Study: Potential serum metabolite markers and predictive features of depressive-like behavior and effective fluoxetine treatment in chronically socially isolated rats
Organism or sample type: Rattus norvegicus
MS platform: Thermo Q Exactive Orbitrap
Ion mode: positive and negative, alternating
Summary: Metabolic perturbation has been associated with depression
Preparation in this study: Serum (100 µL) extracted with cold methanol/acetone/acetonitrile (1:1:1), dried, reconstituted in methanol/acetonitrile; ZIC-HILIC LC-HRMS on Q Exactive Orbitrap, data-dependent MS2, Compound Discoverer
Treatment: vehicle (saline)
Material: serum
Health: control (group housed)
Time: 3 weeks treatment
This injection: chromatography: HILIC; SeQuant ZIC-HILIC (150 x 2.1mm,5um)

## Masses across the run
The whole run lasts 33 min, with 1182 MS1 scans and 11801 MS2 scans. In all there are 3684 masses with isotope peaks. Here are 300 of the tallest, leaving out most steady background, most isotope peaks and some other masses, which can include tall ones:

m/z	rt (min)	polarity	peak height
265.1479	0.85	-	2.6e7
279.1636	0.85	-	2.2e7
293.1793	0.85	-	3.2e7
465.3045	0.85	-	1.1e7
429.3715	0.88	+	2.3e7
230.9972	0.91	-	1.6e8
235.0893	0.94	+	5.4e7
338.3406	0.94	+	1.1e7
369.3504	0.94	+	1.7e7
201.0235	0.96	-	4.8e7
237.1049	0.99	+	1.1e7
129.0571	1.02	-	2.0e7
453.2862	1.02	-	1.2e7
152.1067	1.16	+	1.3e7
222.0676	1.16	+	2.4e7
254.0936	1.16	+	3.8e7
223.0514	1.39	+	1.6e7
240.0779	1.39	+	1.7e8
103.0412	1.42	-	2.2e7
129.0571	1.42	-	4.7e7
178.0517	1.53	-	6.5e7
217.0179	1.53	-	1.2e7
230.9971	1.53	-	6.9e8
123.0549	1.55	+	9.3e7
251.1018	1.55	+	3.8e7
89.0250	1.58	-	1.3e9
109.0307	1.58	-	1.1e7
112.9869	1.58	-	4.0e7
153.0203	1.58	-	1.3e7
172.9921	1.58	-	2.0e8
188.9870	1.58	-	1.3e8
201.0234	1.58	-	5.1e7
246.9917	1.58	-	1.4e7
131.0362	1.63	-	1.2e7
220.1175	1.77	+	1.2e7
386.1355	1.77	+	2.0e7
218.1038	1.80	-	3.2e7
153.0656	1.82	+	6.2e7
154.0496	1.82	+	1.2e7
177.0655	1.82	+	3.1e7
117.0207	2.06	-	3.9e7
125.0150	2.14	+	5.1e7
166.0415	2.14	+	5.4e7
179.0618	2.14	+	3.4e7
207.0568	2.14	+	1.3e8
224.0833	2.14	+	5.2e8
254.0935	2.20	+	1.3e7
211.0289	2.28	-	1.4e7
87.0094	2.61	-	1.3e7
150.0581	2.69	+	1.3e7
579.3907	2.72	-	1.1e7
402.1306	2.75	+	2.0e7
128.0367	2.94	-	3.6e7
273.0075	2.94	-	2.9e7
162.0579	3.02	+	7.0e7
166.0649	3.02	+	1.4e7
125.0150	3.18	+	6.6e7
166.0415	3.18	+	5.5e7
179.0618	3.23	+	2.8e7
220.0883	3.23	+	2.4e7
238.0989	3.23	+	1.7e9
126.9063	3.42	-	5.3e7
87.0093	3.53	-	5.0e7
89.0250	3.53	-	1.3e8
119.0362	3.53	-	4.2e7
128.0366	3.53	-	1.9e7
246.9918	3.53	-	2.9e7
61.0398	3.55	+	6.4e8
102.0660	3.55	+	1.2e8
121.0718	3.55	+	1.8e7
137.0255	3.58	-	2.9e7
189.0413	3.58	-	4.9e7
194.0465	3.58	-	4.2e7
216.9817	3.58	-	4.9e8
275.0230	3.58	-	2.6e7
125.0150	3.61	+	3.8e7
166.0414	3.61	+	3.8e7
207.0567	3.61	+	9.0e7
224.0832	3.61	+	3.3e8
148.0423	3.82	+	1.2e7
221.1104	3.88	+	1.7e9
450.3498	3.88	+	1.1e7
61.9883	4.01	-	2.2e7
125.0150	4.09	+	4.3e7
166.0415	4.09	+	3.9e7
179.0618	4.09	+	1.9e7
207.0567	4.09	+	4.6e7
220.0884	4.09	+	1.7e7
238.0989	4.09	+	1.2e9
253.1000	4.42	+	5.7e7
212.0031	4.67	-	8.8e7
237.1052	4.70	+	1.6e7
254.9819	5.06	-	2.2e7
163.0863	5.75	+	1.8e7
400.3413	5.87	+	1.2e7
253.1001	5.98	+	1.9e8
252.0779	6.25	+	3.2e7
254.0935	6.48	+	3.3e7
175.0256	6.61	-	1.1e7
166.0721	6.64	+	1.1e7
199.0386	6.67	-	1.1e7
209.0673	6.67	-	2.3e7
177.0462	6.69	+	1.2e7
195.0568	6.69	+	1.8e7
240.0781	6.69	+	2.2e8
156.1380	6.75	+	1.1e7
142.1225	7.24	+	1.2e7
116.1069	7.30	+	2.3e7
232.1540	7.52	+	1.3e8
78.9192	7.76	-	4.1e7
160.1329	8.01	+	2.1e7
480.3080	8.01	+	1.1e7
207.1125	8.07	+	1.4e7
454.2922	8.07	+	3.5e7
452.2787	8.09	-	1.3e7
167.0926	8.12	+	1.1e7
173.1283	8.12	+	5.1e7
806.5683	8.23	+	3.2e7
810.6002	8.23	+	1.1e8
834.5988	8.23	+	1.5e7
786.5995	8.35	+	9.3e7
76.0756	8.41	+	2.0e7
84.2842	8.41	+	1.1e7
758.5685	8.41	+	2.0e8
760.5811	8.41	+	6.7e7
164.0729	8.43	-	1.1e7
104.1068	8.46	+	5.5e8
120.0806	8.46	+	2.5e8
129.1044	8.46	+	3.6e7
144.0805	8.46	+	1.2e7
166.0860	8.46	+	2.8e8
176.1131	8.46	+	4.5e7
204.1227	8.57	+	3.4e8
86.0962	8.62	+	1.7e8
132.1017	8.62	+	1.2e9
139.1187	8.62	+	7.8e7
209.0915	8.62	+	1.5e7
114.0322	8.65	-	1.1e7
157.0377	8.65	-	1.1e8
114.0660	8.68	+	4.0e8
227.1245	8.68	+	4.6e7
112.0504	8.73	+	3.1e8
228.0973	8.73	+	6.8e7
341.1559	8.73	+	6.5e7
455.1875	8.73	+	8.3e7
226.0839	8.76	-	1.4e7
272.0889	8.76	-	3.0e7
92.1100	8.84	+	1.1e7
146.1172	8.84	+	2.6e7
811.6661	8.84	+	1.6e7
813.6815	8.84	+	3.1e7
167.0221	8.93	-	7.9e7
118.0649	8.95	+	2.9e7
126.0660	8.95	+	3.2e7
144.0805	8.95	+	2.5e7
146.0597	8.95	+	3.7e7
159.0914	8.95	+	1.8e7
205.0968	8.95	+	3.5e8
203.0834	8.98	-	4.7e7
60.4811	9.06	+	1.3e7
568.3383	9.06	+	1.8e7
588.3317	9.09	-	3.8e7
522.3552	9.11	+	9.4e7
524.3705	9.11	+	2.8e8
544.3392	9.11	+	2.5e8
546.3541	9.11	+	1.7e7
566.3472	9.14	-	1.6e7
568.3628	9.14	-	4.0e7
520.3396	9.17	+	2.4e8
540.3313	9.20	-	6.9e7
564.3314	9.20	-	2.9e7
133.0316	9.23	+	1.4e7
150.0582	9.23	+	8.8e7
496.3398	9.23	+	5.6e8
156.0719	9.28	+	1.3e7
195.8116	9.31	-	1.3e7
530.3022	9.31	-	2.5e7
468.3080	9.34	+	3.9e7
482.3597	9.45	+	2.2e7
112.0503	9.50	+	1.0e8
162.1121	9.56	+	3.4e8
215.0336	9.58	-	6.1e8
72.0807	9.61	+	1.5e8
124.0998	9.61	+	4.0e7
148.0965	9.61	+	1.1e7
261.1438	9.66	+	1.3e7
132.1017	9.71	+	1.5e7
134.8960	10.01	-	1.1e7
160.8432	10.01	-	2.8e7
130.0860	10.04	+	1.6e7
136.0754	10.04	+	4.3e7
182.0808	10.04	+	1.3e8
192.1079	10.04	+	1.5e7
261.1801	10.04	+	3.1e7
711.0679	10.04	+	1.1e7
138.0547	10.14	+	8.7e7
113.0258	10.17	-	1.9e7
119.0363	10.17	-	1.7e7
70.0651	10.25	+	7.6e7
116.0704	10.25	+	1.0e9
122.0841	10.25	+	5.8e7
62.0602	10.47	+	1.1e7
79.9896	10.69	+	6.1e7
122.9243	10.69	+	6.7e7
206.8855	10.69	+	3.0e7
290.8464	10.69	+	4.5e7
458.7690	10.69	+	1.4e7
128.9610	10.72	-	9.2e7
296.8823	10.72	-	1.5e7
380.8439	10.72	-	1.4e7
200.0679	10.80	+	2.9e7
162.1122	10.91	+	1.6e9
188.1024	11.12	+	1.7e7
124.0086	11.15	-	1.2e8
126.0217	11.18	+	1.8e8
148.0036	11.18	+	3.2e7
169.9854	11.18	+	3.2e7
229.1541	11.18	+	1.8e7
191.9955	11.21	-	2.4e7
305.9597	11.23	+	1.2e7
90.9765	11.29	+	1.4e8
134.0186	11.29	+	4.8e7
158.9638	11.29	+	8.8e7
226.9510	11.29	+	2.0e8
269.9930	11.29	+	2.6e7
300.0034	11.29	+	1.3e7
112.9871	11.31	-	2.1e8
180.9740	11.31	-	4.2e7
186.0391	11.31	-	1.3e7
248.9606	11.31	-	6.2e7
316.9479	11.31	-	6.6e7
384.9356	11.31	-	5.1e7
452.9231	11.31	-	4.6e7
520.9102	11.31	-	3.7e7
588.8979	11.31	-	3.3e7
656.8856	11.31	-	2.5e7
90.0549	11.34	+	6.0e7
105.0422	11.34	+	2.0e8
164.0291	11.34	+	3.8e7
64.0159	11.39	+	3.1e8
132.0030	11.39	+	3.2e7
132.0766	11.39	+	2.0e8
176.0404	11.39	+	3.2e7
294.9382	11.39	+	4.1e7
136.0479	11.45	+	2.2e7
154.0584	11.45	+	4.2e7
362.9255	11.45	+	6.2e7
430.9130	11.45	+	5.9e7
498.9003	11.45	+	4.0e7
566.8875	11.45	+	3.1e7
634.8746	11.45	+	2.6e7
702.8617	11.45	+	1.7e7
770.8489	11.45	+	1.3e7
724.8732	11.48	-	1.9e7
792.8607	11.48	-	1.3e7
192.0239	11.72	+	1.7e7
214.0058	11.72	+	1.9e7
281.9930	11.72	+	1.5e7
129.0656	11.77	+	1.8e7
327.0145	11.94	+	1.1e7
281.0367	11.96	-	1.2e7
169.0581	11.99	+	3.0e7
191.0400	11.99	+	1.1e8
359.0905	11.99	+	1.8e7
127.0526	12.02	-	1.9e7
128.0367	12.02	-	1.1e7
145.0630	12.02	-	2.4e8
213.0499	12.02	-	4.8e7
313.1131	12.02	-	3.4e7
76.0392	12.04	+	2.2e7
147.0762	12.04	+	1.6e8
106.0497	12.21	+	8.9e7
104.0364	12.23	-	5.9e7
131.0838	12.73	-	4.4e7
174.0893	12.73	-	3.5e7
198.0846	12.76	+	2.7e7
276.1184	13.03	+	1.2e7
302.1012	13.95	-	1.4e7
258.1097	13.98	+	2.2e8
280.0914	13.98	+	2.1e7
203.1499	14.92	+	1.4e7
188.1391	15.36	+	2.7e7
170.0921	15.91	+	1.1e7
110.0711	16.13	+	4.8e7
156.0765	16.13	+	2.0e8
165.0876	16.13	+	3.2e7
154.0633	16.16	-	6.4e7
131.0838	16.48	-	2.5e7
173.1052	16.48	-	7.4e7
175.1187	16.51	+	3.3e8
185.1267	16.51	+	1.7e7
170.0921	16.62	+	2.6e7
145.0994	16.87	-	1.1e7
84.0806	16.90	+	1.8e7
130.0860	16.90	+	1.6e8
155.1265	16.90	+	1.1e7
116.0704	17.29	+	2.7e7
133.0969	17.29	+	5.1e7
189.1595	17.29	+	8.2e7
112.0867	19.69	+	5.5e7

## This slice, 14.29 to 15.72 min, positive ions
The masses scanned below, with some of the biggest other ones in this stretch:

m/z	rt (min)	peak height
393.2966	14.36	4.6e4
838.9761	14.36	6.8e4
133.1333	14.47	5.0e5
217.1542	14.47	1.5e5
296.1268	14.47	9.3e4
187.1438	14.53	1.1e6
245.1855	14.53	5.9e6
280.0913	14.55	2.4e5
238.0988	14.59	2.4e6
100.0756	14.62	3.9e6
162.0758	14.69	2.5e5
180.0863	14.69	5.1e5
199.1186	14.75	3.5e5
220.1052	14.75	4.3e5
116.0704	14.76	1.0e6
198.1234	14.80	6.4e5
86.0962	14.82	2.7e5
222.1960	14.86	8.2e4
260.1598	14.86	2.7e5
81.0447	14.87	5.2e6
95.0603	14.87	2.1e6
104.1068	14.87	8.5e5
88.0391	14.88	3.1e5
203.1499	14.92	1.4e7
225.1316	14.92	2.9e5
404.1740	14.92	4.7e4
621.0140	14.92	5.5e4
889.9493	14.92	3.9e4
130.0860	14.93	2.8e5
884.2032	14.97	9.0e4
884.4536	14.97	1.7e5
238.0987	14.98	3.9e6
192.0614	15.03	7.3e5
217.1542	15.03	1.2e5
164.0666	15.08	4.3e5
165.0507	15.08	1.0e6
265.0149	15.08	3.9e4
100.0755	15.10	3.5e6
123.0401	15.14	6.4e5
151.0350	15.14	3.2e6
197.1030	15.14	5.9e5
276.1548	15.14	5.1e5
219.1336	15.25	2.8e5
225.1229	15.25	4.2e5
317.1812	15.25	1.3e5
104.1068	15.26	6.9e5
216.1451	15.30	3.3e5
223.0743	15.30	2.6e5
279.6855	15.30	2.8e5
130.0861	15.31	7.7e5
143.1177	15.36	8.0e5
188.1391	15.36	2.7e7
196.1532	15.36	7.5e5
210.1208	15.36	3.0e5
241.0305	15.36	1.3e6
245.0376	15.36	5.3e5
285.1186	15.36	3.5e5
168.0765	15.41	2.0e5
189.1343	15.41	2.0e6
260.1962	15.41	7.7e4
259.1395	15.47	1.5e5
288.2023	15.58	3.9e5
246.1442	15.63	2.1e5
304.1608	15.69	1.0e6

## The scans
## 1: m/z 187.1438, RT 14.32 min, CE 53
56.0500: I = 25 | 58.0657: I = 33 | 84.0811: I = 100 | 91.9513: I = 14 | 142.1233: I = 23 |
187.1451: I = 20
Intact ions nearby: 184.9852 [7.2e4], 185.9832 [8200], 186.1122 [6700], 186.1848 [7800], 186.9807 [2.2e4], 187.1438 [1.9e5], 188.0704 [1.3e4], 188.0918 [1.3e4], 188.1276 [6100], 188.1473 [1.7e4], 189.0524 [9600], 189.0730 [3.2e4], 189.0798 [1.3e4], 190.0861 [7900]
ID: Likely formula C9H18N2O2 ([M+H]+, ion C9H19N2O2+). (p = 0.88). Likely class: Carboxylic acids and derivatives.
Annotated peaks: 56.0500 C3H6N+; 58.0657 C3H8N+; 84.0811 C5H10N+; 142.1233 C8H16NO+ (loss of CH3NO); 187.1451 C9H19N2O2+ (precursor)

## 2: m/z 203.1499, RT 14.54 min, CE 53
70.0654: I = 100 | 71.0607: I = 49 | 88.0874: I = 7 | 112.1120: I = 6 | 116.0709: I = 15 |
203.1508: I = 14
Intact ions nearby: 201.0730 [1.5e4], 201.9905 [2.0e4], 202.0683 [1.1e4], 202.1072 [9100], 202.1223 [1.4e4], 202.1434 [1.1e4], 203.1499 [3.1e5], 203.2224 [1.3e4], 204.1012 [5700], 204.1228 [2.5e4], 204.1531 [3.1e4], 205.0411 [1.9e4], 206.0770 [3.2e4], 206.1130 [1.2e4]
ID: Likely formula C8H18N4O2 ([M+H]+, ion C8H19N4O2+). (p = 0.93).
Annotated peaks: 70.0654 C4H8N+; 71.0607 C3H7N2+; 88.0874 C3H10N3+; 112.1120 C7H14N+ (loss of CH5N3O2); 116.0709 C5H10NO2+ (loss of C3H9N3); 203.1508 C8H19N4O2+ (precursor)
Chance of each structure for C8H18N4O2 [M+H]+: Symmetric dimethylarginine, CN=C(NC)NCCCC(N)C(=O)O (26%); C[N+](C)=C(N)NCCCC(N)C(=O)[O-] (6%); other (68%)

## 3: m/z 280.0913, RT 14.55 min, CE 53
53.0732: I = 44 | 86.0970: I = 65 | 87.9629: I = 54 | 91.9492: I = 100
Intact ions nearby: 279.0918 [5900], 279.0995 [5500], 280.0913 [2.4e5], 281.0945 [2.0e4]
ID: Composition C8H20NNaO6P+; not identified further. Another ion of the same compound would help confirm this. Some main peaks are unassigned, so the spectrum may be mixed.

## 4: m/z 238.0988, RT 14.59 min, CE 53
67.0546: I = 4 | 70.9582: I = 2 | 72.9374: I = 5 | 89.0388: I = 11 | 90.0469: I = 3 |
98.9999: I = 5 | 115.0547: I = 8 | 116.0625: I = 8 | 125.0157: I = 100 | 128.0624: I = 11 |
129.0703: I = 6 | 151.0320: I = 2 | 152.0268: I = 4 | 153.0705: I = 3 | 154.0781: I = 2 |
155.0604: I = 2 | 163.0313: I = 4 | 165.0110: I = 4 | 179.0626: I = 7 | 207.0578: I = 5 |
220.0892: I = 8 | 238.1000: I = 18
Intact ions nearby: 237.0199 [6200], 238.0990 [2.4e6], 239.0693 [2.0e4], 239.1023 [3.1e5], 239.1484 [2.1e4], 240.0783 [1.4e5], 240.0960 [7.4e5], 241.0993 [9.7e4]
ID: [M+H]+, C13H16ClNO, CNC1(c2ccccc2Cl)CCCCC1=O, Ketamine [level 2] A positional isomer or stereoisomer could give the same spectrum.
Annotated peaks: 67.0546 C5H7+; 89.0388 C7H5+; 98.9999 C5H4Cl+; 115.0547 C9H7+; 125.0157 C7H6Cl+ chlorobenzyl; 128.0624 C10H8+•; 129.0703 C10H9+; 151.0320 C9H8Cl+ (loss of C4H9NO); 152.0268 C8H7ClN+ (loss of C5H10O); 163.0313 C10H8Cl+ (loss of C3H9NO); 165.0110 C9H6ClO+ (loss of C4H11N); 238.1000 C13H17ClNO+ (precursor)

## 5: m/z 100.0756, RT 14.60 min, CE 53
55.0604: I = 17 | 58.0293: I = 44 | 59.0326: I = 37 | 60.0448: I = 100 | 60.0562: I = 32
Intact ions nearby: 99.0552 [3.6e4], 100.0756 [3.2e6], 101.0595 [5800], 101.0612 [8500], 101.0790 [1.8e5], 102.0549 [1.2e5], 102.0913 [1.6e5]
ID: Composition C5H10NO+; not identified further. (p = 1.00).
Annotated peaks: 58.0293 C2H4NO+ (loss of C3H6); 60.0448 C2H6NO+ (loss of C3H4)

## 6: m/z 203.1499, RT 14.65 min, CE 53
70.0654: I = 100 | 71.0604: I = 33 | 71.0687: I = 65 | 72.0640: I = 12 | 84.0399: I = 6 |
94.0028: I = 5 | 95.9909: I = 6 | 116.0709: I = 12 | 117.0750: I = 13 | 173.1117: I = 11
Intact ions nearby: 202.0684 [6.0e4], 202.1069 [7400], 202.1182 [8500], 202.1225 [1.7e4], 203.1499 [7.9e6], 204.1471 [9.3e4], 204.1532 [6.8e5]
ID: Likely formula C8H18N4O2 ([M+H]+, ion C8H19N4O2+). (p = 0.96).
Annotated peaks: 70.0654 C4H8N+; 71.0604 C3H7N2+; 116.0709 C5H10NO2+ (loss of C3H9N3)
Chance of each structure for C8H18N4O2 [M+H]+: Symmetric dimethylarginine, CN=C(NC)NCCCC(N)C(=O)O (38%); C[N+](C)=C(N)NCCCC(N)C(=O)[O-] (5%); other (57%)

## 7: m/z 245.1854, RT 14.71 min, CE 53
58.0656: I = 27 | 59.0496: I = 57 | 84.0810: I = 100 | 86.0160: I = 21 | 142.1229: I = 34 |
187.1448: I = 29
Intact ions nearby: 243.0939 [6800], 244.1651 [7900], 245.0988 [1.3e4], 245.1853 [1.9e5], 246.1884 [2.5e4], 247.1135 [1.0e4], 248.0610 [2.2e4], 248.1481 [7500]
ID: Composition C12H25N2O3+; not identified further. (p = 0.98). Likely class: Carboxylic acids and derivatives.
Annotated peaks: 58.0656 C3H8N+; 59.0496 C3H7O+; 84.0810 C5H10N+; 142.1229 C8H16NO+; 187.1448 C9H19N2O2+ (loss of C3H6O)

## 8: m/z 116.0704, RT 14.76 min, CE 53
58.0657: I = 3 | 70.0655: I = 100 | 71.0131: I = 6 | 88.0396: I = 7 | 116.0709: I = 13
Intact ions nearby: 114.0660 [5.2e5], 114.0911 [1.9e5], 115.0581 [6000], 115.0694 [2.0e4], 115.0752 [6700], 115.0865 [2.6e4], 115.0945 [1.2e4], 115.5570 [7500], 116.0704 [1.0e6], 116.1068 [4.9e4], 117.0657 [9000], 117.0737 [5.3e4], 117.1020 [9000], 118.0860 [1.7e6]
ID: Composition C5H10NO2+; not identified further. (p = 1.00). Likely class: Carboxylic acids and derivatives. Possibly formed in the source.
Annotated peaks: 70.0655 C4H8N+ (loss of CH2O2); 71.0131 C3H3O2+ (loss of C2H7N); 88.0396 C3H6NO2+ (loss of C2H4); 116.0709 C5H10NO2+ (precursor)

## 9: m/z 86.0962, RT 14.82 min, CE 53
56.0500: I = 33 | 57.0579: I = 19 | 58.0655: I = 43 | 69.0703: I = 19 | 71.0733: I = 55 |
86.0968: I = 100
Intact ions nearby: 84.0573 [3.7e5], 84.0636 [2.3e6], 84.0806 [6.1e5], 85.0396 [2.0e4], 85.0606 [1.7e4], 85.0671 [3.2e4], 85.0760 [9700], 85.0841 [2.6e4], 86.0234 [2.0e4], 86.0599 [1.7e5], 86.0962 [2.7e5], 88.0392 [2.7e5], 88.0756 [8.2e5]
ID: Composition C5H12N+; not identified further. Possibly formed in the source. (p = 1.00).
Annotated peaks: 56.0500 C3H6N+ (loss of C2H6); 58.0655 C3H8N+ (loss of C2H4); 69.0703 C5H9+ (loss of NH3); 86.0968 C5H12N+ (precursor)

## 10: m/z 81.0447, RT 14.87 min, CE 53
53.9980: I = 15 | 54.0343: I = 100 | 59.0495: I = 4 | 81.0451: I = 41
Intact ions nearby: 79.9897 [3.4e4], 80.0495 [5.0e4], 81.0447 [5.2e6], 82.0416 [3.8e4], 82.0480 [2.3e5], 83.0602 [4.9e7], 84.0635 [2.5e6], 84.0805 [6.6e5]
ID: Composition C4H5N2+; not identified further. (p = 0.99).
Annotated peaks: 54.0343 C3H4N+ (loss of HCN); 81.0451 C4H5N2+ (precursor)
Chance of each structure for C4H4N2 [M+H]+: Pyrimidine, c1cncnc1 (8%); Pyrazine, c1cnccn1 (8%); Pyridazine, c1ccnnc1 (3%); other (81%)

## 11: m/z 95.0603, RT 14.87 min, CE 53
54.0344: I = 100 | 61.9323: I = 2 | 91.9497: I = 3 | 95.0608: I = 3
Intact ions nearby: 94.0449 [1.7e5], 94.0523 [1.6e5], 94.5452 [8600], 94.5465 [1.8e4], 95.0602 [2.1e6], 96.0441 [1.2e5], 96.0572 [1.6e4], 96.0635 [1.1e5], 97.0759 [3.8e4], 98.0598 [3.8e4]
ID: Composition C5H7N2+; not identified further. (p = 0.96).
Annotated peaks: 54.0344 C3H4N+ (loss of C2H3N); 95.0608 C5H7N2+ (precursor)

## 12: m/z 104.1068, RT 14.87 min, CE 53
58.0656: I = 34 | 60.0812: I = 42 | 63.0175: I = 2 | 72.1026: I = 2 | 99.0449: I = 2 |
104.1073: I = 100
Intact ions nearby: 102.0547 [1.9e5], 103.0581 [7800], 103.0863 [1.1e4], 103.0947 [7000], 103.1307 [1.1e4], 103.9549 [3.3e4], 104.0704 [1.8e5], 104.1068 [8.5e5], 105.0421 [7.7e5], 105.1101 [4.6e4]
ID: Composition C5H14NO+; not identified further. (p = 1.00). Likely class: Organonitrogen compounds.
Annotated peaks: 58.0656 C3H8N+ (loss of C2H6O); 60.0812 C3H10N+ (loss of C2H4O); 104.1073 C5H14NO+ (precursor)

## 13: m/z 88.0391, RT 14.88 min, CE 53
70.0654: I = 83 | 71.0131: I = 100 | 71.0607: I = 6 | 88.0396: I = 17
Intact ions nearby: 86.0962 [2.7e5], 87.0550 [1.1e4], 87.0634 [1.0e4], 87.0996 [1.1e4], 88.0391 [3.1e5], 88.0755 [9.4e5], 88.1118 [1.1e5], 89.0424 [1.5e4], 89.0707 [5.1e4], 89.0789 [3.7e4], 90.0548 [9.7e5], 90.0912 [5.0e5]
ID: Composition C3H6NO2+; not identified further. (p = 0.99).
Annotated peaks: 71.0131 C3H3O2+ (loss of NH3); 88.0396 C3H6NO2+ (precursor)

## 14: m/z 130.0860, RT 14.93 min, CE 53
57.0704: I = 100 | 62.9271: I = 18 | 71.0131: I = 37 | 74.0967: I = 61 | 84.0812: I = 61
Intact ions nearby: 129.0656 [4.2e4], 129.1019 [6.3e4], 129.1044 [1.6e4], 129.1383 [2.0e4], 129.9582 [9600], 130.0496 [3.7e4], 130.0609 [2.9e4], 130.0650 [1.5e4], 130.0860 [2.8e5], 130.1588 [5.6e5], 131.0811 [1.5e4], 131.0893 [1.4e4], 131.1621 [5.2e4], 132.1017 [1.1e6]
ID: Composition C6H12NO2+; not identified further. (p = 1.00).
Annotated peaks: 57.0704 C4H9+ (loss of C2H3NO2); 71.0131 C3H3O2+ (loss of C3H9N); 74.0967 C4H12N+ (loss of C2O2); 84.0812 C5H10N+ (loss of CH2O2)
Chance of each structure for C6H11NO2 [M+H]+: Pipecolic acid, O=C(O)C1CCCCN1 (11%); other (89%)

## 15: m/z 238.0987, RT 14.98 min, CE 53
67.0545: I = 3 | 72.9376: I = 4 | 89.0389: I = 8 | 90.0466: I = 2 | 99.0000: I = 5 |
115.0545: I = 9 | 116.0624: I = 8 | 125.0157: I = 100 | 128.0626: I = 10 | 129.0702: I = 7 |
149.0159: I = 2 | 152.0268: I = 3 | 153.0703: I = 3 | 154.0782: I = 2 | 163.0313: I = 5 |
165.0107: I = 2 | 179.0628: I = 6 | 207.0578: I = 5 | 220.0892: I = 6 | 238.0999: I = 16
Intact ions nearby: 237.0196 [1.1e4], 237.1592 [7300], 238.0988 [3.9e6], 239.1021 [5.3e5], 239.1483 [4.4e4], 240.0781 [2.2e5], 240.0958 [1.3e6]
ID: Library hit: Ketamine; C13H16ClNO; [M+H]+; CNC1(c2ccccc2Cl)CCCCC1=O.
Annotated peaks: 67.0545 C5H7+; 89.0389 C7H5+; 99.0000 C5H4Cl+; 115.0545 C9H7+; 125.0157 C7H6Cl+ chlorobenzyl; 128.0626 C10H8+•; 129.0702 C10H9+; 149.0159 C9H6Cl+ (loss of C4H11NO); 152.0268 C8H7ClN+ (loss of C5H10O); 163.0313 C10H8Cl+ (loss of C3H9NO); 165.0107 C9H6ClO+ (loss of C4H11N); 238.0999 C13H17ClNO+ (precursor)

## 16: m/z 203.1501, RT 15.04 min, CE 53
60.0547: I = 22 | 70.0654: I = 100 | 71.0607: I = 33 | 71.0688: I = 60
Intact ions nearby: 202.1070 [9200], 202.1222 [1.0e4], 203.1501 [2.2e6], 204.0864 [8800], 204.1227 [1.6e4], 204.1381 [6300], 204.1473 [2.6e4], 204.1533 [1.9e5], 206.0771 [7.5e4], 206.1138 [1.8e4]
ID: Composition C8H19N4O2+; not identified further. (p = 1.00). Likely class: Carboxylic acids and derivatives.
Annotated peaks: 70.0654 C4H8N+; 71.0607 C3H7N2+
Chance of each structure for C8H18N4O2 [M+H]+: N,N-dimethylarginine, [H]N=C(NCCCC(N)C(=O)O)N(C)C (14%); Symmetric dimethylarginine, CN=C(NC)NCCCC(N)C(=O)O (9%); Arginine ethyl ester, CCOC(=O)C(N)CCCNC(=N)N (6%); other (71%)

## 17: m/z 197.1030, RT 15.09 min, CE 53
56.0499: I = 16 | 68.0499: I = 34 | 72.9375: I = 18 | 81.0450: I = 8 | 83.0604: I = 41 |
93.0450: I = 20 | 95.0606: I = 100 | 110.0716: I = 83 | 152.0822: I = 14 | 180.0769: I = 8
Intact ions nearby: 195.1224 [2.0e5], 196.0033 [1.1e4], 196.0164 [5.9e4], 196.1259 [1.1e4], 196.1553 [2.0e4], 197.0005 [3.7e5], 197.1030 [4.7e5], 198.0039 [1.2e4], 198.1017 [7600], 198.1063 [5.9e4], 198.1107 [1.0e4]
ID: Likely formula C8H12N4O2 ([M+H]+, ion C8H13N4O2+). (p = 0.90).
Annotated peaks: 56.0499 C3H6N+; 68.0499 C4H6N+; 81.0450 C4H5N2+; 83.0604 C4H7N2+; 93.0450 C5H5N2+; 95.0606 C5H7N2+; 110.0716 C5H8N3+ (loss of C3H5NO2); 152.0822 C7H10N3O+ (loss of CH3NO); 180.0769 C8H10N3O2+ (loss of NH3)
Chance of each structure for C8H12N4O2 [M+H]+: 2-acetamido-3-(1H-imidazol-5-yl)propanamide, CC(=O)NC(Cc1cnc[nH]1)C(N)=O (43%); N-acetyl-2-amino-3-(1H-imidazol-5-yl)propanamide, CC(=O)NC(=O)C(N)Cc1cnc[nH]1 (32%); other (25%)

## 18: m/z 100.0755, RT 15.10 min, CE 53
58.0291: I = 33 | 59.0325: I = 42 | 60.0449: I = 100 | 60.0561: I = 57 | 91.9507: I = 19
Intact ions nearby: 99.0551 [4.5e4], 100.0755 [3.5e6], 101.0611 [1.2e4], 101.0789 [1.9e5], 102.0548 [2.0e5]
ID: Composition C5H10NO+; not identified further. (p = 1.00).
Annotated peaks: 58.0291 C2H4NO+ (loss of C3H6); 60.0449 C2H6NO+ (loss of C3H4)

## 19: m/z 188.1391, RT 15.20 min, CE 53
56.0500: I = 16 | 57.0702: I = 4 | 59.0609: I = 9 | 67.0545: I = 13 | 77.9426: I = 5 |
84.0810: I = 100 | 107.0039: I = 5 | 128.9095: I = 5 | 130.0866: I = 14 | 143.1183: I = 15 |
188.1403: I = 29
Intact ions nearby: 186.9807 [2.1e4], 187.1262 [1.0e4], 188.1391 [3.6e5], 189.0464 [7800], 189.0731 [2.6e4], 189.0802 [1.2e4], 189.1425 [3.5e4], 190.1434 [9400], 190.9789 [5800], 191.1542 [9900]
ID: [M+H]+ of C8H17N3O2. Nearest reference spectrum NIL, CC(N)=NCCCCC(N)C(=O)O; the fit is partial, so an isomer is as likely.
Annotated peaks: 56.0500 C3H6N+; 57.0702 C4H9+; 59.0609 C2H7N2+; 67.0545 C5H7+; 84.0810 C5H10N+; 130.0866 C6H12NO2+ (loss of C2H6N2); 143.1183 C7H15N2O+ (loss of CH3NO); 188.1403 C8H18N3O2+ (precursor)

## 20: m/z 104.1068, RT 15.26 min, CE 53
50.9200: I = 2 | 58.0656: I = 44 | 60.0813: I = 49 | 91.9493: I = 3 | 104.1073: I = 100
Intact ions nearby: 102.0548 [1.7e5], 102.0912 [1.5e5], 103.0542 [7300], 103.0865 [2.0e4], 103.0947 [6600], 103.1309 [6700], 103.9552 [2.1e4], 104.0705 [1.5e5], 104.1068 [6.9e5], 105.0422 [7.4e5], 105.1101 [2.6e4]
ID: Composition C5H14NO+; not identified further. (p = 1.00). Likely class: Organonitrogen compounds.
Annotated peaks: 58.0656 C3H8N+ (loss of C2H6O); 60.0813 C3H10N+ (loss of C2H4O); 104.1073 C5H14NO+ (precursor)

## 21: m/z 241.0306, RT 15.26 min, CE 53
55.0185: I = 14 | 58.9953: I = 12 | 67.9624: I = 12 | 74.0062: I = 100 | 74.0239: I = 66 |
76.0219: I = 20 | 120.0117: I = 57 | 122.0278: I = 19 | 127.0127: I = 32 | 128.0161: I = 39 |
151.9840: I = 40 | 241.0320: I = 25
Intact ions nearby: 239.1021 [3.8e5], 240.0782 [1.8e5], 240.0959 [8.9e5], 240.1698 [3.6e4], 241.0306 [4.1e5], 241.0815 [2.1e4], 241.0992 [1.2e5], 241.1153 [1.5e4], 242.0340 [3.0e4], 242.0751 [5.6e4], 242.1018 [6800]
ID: Tentative: Cystine (C6H12N2O4S2, [M+H]+), NC(CSSCC(N)C(=O)O)C(=O)O, or a close isomer.
Annotated peaks: 58.9953 C2H3S+; 74.0062 C2H4NS+; 74.0239 C2H4NO2+; 76.0219 C2H6NS+; 120.0117 C3H6NO2S+; 122.0278 C3H8NO2S+; 151.9840 C3H6NO2S2+ (loss of C3H7NO2); 241.0320 C6H13N2O4S2+ (precursor)

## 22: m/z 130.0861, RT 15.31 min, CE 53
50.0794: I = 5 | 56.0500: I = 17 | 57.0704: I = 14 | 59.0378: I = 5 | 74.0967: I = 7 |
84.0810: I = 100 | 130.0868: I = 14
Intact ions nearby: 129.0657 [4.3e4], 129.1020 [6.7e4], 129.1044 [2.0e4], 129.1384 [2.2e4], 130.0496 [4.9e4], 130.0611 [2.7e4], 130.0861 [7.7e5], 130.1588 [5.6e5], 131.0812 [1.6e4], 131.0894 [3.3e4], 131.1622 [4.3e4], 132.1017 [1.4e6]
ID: Composition C6H12NO2+; not identified further. (p = 1.00). Likely class: Carboxylic acids and derivatives.
Annotated peaks: 56.0500 C3H6N+ (loss of C3H6O2); 57.0704 C4H9+ (loss of C2H3NO2); 74.0967 C4H12N+ (loss of C2O2); 84.0810 C5H10N+ (loss of CH2O2); 130.0868 C6H12NO2+ (precursor)

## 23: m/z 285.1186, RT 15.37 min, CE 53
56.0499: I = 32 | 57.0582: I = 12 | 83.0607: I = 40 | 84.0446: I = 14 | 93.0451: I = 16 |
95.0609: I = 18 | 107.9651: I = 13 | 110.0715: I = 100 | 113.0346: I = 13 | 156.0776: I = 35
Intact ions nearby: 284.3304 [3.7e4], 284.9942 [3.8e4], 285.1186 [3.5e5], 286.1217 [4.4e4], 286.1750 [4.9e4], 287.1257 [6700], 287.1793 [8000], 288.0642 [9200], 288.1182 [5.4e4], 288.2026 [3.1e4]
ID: Likely formula C11H16N4O5 ([M+H]+, ion C11H17N4O5+). (p = 0.96). Likely class: Carboxylic acids and derivatives.
Annotated peaks: 56.0499 C3H6N+; 83.0607 C4H7N2+; 84.0446 C4H6NO+; 93.0451 C5H5N2+; 95.0609 C5H7N2+; 110.0715 C5H8N3+; 113.0346 C4H5N2O2+; 156.0776 C6H10N3O2+
Chance of each structure for C11H16N4O5 [M+H]+: Glutamylhistidine, NC(CCC(=O)O)C(=O)NC(Cc1c[nH]cn1)C(=O)O (22%); other (78%)

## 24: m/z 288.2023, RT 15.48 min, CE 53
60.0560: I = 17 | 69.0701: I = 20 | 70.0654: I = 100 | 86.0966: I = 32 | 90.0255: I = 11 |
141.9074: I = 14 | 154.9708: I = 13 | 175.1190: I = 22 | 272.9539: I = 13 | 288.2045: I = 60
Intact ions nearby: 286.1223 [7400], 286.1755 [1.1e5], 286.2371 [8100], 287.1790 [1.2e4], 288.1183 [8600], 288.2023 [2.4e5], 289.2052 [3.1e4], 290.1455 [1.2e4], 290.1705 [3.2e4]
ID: Likely formula C12H25N5O3 ([M+H]+, ion C12H26N5O3+). (p = 0.96).
Annotated peaks: 69.0701 C5H9+; 70.0654 C4H8N+; 86.0966 C5H12N+; 175.1190 C6H15N4O2+; 288.2045 C12H26N5O3+ (precursor)

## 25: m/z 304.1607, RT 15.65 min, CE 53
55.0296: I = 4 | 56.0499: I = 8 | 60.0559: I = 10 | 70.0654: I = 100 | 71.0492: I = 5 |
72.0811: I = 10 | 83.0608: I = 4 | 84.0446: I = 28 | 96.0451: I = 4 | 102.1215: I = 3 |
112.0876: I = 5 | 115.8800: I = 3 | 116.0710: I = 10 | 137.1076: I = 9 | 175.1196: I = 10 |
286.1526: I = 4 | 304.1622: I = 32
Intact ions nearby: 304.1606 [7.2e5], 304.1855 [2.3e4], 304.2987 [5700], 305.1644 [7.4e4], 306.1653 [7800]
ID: Likely formula C11H21N5O5 ([M+H]+, ion C11H22N5O5+). (p = 0.92). Likely class: Carboxylic acids and derivatives.
Annotated peaks: 56.0499 C3H6N+; 70.0654 C4H8N+; 71.0492 C4H7O+; 72.0811 C4H10N+; 83.0608 C4H7N2+; 84.0446 C4H6NO+; 112.0876 C5H10N3+; 116.0710 C5H10NO2+; 137.1076 C8H13N2+; 175.1196 C6H15N4O2+; 304.1622 C11H22N5O5+ (precursor)

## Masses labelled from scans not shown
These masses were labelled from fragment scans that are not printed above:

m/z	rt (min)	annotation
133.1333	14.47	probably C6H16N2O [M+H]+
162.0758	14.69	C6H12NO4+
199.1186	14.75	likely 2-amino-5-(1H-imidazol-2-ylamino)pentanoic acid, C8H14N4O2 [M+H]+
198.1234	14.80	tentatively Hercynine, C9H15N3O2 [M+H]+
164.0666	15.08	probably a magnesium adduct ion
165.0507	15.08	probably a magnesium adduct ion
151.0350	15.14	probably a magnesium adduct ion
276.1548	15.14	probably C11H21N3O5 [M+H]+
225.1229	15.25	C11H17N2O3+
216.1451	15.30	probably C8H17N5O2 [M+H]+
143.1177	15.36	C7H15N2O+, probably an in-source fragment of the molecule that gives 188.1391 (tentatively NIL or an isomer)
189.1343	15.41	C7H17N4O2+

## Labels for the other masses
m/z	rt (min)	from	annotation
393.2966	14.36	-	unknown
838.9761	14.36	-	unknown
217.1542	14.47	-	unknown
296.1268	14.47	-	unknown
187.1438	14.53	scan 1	probably C9H18N2O2 [M+H]+
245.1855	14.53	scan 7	C12H25N2O3+
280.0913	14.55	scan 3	probably C8H20NNaO6P+ (the spectrum may be mixed)
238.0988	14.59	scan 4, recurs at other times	putatively Ketamine, C13H16ClNO [M+H]+ (perhaps background, or a peak's tail)
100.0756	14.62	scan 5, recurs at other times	C5H10NO+ (perhaps background, or a peak's tail)
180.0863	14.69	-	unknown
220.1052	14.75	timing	probably [M+Na]+ of the molecule that gives 198.1234 (tentatively Hercynine)
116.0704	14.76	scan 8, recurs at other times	C5H10NO2+ (perhaps background, or a peak's tail)
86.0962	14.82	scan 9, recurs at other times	C5H12N+ (perhaps background, or a peak's tail)
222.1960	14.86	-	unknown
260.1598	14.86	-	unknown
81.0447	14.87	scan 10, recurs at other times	C4H5N2+ (perhaps background, or a peak's tail)
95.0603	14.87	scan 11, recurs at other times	C5H7N2+ (perhaps background, or a peak's tail)
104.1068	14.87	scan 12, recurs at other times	C5H14NO+ (perhaps background, or a peak's tail)
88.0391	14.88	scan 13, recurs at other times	C3H6NO2+ (perhaps background, or a peak's tail)
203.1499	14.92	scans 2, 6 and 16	probably C8H18N4O2 [M+H]+
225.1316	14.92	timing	probably [M+Na]+ of the molecule that gives 203.1499 (C8H18N4O2)
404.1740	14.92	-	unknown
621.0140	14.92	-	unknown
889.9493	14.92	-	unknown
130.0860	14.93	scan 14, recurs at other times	C6H12NO2+ (perhaps background, or a peak's tail)
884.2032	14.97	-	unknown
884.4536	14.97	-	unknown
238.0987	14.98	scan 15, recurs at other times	putatively Ketamine, C13H16ClNO [M+H]+ (perhaps background, or a peak's tail)
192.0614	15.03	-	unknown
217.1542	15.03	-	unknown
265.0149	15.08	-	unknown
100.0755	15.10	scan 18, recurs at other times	C5H10NO+ (perhaps background, or a peak's tail)
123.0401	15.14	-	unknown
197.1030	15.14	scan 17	probably C8H12N4O2 [M+H]+
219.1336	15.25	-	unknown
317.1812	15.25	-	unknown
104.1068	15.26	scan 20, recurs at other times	C5H14NO+ (perhaps background, or a peak's tail)
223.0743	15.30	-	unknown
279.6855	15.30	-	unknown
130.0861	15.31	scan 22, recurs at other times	C6H12NO2+ (perhaps background, or a peak's tail)
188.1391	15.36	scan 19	tentatively NIL or an isomer, C8H17N3O2 [M+H]+
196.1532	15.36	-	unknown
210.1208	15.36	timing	probably [M+Na]+ of the molecule that gives 188.1391 (tentatively NIL or an isomer)
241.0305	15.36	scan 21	tentatively Cystine or an isomer, C6H12N2O4S2 [M+H]+
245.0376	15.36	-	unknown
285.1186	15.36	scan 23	probably C11H16N4O5 [M+H]+
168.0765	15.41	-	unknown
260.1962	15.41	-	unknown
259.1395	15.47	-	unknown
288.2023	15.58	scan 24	probably C12H25N5O3 [M+H]+
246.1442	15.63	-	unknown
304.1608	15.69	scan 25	probably C11H21N5O5 [M+H]+

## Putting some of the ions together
- At 14.80 min, 2 masses probably come from one molecule, tentatively Hercynine (C9H15N3O2): 198.1234 [M+H]+ and 220.1052 [M+Na]+.
- At 14.92 min, 2 masses probably come from one molecule, C8H18N4O2: 203.1499 [M+H]+ and 225.1316 [M+Na]+.
- At 15.36 min, 3 masses probably come from one molecule, tentatively NIL or an isomer (C8H17N3O2): 188.1391 [M+H]+, 210.1208 [M+Na]+ and 143.1177 fragment.